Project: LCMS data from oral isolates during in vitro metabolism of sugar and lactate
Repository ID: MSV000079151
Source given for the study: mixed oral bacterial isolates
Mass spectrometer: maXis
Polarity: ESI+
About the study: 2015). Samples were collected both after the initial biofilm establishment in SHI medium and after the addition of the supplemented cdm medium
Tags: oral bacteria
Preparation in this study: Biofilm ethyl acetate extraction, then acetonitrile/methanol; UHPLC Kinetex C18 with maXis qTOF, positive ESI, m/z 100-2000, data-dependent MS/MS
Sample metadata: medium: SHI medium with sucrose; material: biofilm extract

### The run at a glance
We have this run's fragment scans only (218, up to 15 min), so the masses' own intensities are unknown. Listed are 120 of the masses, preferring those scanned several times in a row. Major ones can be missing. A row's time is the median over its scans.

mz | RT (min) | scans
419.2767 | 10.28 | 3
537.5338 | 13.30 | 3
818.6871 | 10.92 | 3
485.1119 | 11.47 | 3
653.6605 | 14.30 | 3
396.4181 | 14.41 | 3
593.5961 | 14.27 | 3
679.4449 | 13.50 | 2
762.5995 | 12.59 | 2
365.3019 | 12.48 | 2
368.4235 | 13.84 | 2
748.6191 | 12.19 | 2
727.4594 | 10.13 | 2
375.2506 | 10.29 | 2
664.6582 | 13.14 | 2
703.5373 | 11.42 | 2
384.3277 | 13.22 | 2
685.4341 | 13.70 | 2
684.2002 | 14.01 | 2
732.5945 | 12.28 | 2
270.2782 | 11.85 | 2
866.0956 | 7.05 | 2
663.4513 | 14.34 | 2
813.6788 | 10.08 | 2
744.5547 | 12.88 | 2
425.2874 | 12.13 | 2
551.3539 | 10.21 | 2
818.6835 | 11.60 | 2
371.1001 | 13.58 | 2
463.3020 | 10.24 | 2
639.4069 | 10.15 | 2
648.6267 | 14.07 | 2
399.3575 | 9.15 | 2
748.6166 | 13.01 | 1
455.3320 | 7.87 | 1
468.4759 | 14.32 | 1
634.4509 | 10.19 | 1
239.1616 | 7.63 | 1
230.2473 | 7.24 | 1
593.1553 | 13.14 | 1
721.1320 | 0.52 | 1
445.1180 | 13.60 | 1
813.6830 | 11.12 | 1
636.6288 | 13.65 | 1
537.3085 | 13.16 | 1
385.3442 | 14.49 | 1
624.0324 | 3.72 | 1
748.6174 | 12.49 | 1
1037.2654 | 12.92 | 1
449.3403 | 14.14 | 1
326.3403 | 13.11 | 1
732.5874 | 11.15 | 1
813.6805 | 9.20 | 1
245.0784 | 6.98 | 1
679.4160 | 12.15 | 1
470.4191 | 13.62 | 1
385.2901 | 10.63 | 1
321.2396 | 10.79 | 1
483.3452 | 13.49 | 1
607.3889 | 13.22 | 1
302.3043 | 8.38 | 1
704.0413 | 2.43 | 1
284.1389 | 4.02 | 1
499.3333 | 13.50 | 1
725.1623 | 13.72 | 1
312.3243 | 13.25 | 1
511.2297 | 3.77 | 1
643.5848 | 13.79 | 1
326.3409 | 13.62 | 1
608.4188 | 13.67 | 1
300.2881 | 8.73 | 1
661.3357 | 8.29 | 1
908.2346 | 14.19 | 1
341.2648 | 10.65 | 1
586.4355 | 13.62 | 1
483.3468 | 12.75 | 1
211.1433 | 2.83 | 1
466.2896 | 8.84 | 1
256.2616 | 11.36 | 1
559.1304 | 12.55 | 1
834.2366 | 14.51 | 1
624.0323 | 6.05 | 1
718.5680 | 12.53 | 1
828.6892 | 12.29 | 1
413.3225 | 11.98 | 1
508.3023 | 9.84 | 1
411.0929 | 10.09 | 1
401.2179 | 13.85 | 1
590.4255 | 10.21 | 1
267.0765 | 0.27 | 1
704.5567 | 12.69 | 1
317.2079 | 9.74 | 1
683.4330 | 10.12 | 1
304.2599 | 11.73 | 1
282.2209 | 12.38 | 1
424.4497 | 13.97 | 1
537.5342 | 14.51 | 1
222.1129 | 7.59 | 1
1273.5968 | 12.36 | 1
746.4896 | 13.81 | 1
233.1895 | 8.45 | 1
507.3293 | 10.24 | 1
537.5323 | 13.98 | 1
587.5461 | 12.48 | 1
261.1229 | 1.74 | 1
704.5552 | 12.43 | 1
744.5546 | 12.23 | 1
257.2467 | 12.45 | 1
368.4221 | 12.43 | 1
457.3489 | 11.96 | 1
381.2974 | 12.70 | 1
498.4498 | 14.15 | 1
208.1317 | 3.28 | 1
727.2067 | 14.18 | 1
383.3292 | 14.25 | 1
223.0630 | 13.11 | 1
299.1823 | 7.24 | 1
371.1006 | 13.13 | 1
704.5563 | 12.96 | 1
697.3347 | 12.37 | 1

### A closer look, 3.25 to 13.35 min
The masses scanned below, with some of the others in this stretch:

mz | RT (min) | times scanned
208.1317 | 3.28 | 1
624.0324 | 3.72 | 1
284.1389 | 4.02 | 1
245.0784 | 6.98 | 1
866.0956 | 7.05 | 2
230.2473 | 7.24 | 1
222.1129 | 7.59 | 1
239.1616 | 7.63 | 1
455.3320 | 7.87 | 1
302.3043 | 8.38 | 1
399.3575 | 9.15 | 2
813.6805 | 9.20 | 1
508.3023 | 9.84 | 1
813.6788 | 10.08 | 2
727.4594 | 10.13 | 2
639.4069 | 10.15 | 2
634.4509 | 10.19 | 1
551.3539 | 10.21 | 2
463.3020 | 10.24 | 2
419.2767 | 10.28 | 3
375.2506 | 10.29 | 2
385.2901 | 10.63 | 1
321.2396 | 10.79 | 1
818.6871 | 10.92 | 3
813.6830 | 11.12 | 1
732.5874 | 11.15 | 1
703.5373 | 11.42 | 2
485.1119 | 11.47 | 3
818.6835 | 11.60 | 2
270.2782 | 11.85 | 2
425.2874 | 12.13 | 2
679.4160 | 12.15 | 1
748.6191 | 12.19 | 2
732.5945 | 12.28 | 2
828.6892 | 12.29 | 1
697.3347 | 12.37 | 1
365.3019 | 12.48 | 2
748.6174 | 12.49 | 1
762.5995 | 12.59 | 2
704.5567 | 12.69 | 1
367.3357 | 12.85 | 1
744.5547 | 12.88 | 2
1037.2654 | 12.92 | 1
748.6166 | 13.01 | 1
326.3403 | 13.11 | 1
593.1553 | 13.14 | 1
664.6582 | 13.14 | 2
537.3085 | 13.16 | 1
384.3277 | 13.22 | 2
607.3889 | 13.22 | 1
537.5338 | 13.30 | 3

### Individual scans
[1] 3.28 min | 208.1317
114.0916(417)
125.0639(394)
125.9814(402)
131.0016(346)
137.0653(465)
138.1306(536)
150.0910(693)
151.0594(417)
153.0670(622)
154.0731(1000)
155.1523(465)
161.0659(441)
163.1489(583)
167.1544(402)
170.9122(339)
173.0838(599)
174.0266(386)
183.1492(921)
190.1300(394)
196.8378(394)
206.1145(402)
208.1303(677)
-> No confident formula. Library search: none.

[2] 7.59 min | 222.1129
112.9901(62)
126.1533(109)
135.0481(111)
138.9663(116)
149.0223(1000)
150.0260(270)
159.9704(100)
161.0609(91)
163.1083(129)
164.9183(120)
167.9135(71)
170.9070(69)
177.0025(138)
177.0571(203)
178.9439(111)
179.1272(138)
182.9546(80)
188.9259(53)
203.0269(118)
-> Ion formula probably C12H16NO3+. Much of the strong signal is not assigned to this ion.

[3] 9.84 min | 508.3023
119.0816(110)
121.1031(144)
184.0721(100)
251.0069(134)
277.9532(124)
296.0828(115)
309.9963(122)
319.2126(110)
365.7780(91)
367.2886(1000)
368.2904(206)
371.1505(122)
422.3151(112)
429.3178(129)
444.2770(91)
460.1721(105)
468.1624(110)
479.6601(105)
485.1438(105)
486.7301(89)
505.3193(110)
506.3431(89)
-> Ion formula probably C24H47NO8P+. A better scan would help confirm this. Much of the strong signal is not assigned to this ion.

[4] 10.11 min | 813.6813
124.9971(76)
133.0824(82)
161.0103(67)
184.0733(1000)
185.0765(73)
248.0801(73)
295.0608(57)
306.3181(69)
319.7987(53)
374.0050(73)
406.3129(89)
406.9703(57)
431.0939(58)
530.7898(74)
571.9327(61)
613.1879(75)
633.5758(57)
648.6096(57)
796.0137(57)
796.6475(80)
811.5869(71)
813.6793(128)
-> Likely the lipid SM 42:2;O2 (C47H93N2O6P, [M+H]+). (p = 0.74)

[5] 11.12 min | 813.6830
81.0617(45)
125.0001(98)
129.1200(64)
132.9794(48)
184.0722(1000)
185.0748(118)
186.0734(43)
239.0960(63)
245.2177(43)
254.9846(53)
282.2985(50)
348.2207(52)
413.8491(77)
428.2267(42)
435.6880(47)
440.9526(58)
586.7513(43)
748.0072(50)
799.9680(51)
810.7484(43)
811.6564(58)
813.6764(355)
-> Fragments are those of a sphingomyelin. Mass fits SM 42:2;O2, C47H93N2O6P, as [M+H]+.

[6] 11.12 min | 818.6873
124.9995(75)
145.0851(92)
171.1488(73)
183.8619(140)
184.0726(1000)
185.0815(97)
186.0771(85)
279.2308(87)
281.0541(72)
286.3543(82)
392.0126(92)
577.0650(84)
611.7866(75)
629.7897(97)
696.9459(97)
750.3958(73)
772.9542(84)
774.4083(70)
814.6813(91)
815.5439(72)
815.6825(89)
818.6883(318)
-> Ion formula probably C46H94N2O7P+. What was isolated is the M+1 isotope of that ion. (p = 0.51)

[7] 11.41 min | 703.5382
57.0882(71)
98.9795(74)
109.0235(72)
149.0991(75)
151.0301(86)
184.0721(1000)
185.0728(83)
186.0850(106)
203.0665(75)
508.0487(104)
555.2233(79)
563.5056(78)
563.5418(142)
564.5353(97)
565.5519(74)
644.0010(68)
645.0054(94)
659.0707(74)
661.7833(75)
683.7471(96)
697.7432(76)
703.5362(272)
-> Tentatively the lipid SM 33:2;O3 (C38H75N2O7P, [M+H]+). A better scan would help confirm this. (p = 0.69)

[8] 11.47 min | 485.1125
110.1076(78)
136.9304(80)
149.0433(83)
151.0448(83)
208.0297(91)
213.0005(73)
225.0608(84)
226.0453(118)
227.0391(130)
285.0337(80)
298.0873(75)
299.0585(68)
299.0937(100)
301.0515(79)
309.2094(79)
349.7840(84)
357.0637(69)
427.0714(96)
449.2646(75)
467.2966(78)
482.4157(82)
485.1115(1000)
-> Ion formula probably C23H21F3N2NaO3S+. This ion alone may not settle the call. (p = 0.81)

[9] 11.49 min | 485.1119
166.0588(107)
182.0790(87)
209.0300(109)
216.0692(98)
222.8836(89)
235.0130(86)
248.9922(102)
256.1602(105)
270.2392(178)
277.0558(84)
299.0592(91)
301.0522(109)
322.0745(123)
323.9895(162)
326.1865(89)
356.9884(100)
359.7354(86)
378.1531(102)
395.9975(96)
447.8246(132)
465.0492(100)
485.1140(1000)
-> Ion formula probably C23H21F3N2NaO3S+. This ion alone may not settle the call. (p = 0.74)

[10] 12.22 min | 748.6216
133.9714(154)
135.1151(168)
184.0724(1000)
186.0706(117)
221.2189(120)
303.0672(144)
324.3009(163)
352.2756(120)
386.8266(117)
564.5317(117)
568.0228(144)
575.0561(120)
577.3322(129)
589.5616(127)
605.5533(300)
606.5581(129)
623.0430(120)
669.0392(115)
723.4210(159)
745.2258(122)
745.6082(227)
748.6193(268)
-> ether phosphatidylcholine; PC O-34:0; C42H86NO7P; [M+H]+.

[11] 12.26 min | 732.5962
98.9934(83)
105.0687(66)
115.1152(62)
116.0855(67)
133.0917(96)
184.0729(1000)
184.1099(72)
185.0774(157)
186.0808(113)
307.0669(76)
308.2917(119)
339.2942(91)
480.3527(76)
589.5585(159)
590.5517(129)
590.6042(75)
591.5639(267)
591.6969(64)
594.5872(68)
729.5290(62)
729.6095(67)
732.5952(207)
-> Lipid: PC O-33:1 (C41H82NO7P, [M+H]+).

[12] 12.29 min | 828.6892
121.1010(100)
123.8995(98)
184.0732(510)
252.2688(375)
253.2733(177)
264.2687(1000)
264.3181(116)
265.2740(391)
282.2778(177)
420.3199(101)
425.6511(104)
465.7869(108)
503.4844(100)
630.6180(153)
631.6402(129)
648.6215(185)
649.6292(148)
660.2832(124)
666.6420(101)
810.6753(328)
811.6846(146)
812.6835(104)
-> Level 3: PC O-40:2 | C48H94NO7P | [M+H]+.

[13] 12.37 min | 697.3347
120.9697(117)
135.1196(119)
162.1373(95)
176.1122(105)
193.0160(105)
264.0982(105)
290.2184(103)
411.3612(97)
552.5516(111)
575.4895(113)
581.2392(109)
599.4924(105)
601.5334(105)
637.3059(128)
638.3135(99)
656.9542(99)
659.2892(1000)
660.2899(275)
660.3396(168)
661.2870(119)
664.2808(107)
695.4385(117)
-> Losses from the precursor: C2H4O2 to 637.3059. No confident formula. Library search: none.

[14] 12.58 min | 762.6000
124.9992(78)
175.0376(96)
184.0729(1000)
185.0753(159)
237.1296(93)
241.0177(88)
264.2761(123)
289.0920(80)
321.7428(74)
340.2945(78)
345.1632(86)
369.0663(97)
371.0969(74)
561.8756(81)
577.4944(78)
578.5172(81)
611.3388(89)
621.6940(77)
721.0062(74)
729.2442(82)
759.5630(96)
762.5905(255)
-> [M+H]+ of PC 34:0, C42H84NO8P (rule-based lipid annotation).

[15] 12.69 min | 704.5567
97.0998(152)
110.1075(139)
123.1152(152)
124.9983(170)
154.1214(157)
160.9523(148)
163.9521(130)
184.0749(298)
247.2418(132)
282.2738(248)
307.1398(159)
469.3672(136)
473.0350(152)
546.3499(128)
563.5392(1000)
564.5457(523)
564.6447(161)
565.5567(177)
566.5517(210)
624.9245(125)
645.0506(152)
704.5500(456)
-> Losses from the precursor: C2H8NO4P to 563.5392. Ion formula probably C39H79NO7P+. A better scan would help confirm this. (p = 0.67)

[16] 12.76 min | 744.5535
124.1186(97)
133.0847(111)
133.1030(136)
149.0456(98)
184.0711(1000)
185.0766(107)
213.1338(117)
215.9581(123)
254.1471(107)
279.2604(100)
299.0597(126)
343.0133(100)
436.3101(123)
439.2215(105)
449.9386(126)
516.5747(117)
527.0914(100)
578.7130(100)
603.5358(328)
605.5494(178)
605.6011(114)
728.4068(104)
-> Losses from the precursor: C2H8NO4P to 603.5358. Ion formula probably C41H79NO8P+. (p = 0.57)

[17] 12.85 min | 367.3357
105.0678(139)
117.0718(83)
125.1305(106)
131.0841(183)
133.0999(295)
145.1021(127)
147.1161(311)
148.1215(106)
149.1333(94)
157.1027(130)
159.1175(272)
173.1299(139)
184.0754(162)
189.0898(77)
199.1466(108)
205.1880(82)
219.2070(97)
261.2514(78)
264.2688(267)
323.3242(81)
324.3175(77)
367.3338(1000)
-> By mass alone: 149.1333 C11H17+, 125.1305 C9H17+. Candidate ion formulas, none certain: C22H43N2O2+ 0.13. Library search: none.

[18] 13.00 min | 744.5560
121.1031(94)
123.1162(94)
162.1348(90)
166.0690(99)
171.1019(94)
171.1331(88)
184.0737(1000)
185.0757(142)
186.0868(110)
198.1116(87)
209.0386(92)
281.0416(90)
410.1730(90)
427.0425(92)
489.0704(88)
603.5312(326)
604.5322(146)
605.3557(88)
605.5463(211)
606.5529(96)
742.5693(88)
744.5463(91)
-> Losses from the precursor: C2H8NO4P to 603.5312. Ion formula probably C41H79NO8P+. (p = 0.74)

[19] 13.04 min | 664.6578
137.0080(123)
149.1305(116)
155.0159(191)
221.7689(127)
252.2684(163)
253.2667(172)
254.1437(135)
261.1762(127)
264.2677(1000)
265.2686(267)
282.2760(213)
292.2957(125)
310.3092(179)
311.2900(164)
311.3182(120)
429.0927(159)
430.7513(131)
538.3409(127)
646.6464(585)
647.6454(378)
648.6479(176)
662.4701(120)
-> Losses from the precursor: H2O to 646.6464. Likely the lipid Cer 43:1;O2 (C43H85NO3, [M+H]+). Much of the strong signal is not assigned to this ion.

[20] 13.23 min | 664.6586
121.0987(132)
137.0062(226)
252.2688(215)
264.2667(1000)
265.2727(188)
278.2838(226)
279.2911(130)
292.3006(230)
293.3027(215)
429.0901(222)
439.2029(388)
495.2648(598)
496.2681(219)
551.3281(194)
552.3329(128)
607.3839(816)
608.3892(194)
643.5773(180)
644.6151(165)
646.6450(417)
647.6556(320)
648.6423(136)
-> Losses from the precursor: H2O to 646.6450. Tentatively the lipid Cer 43:1;O2 (C43H85NO3, [M+H]+). Much of the strong signal is not assigned to this ion.

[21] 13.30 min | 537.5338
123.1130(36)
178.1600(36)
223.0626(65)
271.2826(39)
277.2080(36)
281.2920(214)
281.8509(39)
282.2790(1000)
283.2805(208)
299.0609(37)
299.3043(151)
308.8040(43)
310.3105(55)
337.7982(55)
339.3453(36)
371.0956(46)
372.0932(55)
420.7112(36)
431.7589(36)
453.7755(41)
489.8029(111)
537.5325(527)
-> Tentatively N-[2-(hexadecanoylamino)ethyl]hexadecanamide, CCCCCCCCCCCCCCCC(=O)NCCNC(=O)CCCCCCCCCCCCCCC or a related isomer (C34H68N2O2, [M+H]+). A better scan would help confirm this. (p = 0.59)

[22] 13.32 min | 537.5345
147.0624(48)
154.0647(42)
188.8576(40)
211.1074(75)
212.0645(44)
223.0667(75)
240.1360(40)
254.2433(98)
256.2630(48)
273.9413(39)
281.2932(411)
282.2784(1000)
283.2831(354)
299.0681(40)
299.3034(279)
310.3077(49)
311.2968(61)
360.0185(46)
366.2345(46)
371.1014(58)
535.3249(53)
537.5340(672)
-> Tentatively N-[2-(hexadecanoylamino)ethyl]hexadecanamide, CCCCCCCCCCCCCCCC(=O)NCCNC(=O)CCCCCCCCCCCCCCC or a related isomer (C34H68N2O2, [M+H]+). A better scan would help confirm this. (p = 0.57)

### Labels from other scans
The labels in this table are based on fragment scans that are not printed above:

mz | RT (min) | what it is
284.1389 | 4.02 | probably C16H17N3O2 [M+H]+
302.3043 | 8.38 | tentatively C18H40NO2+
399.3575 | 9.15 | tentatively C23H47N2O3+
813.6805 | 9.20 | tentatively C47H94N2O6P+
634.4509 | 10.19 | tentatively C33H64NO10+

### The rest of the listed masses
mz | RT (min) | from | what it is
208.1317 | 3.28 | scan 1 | not assigned
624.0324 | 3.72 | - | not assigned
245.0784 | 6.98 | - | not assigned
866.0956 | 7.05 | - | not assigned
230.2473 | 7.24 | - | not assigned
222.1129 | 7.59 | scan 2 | tentatively C12H16NO3+ (the spectrum may be mixed)
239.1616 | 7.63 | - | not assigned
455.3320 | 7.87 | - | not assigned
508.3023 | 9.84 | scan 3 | tentatively C24H47NO8P+ (the spectrum may be mixed)
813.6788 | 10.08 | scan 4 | likely SM 42:2;O2, C47H93N2O6P [M+H]+
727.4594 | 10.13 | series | probably an ethoxylated polymer, in a series 44.026 Da apart in neutral mass
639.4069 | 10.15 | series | probably an ethoxylated polymer, in a series 44.026 Da apart in neutral mass
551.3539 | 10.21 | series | probably an ethoxylated polymer, in a series 44.026 Da apart in neutral mass
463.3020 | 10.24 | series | probably an ethoxylated polymer, in a series 44.026 Da apart in neutral mass
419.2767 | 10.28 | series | probably an ethoxylated polymer, in a series 44.026 Da apart in neutral mass
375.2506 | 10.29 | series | probably an ethoxylated polymer, in a series 44.026 Da apart in neutral mass
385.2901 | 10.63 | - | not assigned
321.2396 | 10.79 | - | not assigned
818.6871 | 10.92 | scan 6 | perhaps an isotope peak of C46H94N2O7P+
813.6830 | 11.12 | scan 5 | SM 42:2;O2, C47H93N2O6P [M+H]+
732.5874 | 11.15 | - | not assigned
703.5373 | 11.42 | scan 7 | tentatively SM 33:2;O3, C38H75N2O7P [M+H]+
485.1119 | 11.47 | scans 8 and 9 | tentatively C23H21F3N2NaO3S+
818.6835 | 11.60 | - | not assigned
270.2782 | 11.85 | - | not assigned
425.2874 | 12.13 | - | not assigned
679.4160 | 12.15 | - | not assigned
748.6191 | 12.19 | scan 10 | PC O-34:0, C42H86NO7P [M+H]+
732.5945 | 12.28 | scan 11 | PC O-33:1, C41H82NO7P [M+H]+
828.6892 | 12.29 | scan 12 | PC O-40:2, C48H94NO7P [M+H]+
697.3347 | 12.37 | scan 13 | not assigned
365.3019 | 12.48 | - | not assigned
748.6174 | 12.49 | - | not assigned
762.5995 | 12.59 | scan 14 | PC 34:0, C42H84NO8P [M+H]+
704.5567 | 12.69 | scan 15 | tentatively C39H79NO7P+
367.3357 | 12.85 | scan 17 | not assigned
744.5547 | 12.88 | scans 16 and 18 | tentatively C41H79NO8P+
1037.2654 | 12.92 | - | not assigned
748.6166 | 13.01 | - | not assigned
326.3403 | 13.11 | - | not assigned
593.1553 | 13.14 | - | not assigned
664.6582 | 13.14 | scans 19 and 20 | likely Cer 43:1;O2, C43H85NO3 [M+H]+ (the spectrum may be mixed)
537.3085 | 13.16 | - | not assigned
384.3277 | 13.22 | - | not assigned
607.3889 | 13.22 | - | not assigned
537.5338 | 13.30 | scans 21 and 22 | tentatively N-[2-(hexadecanoylamino)ethyl]hexadecanamide or an isomer, C34H68N2O2 [M+H]+, usually a lab contaminant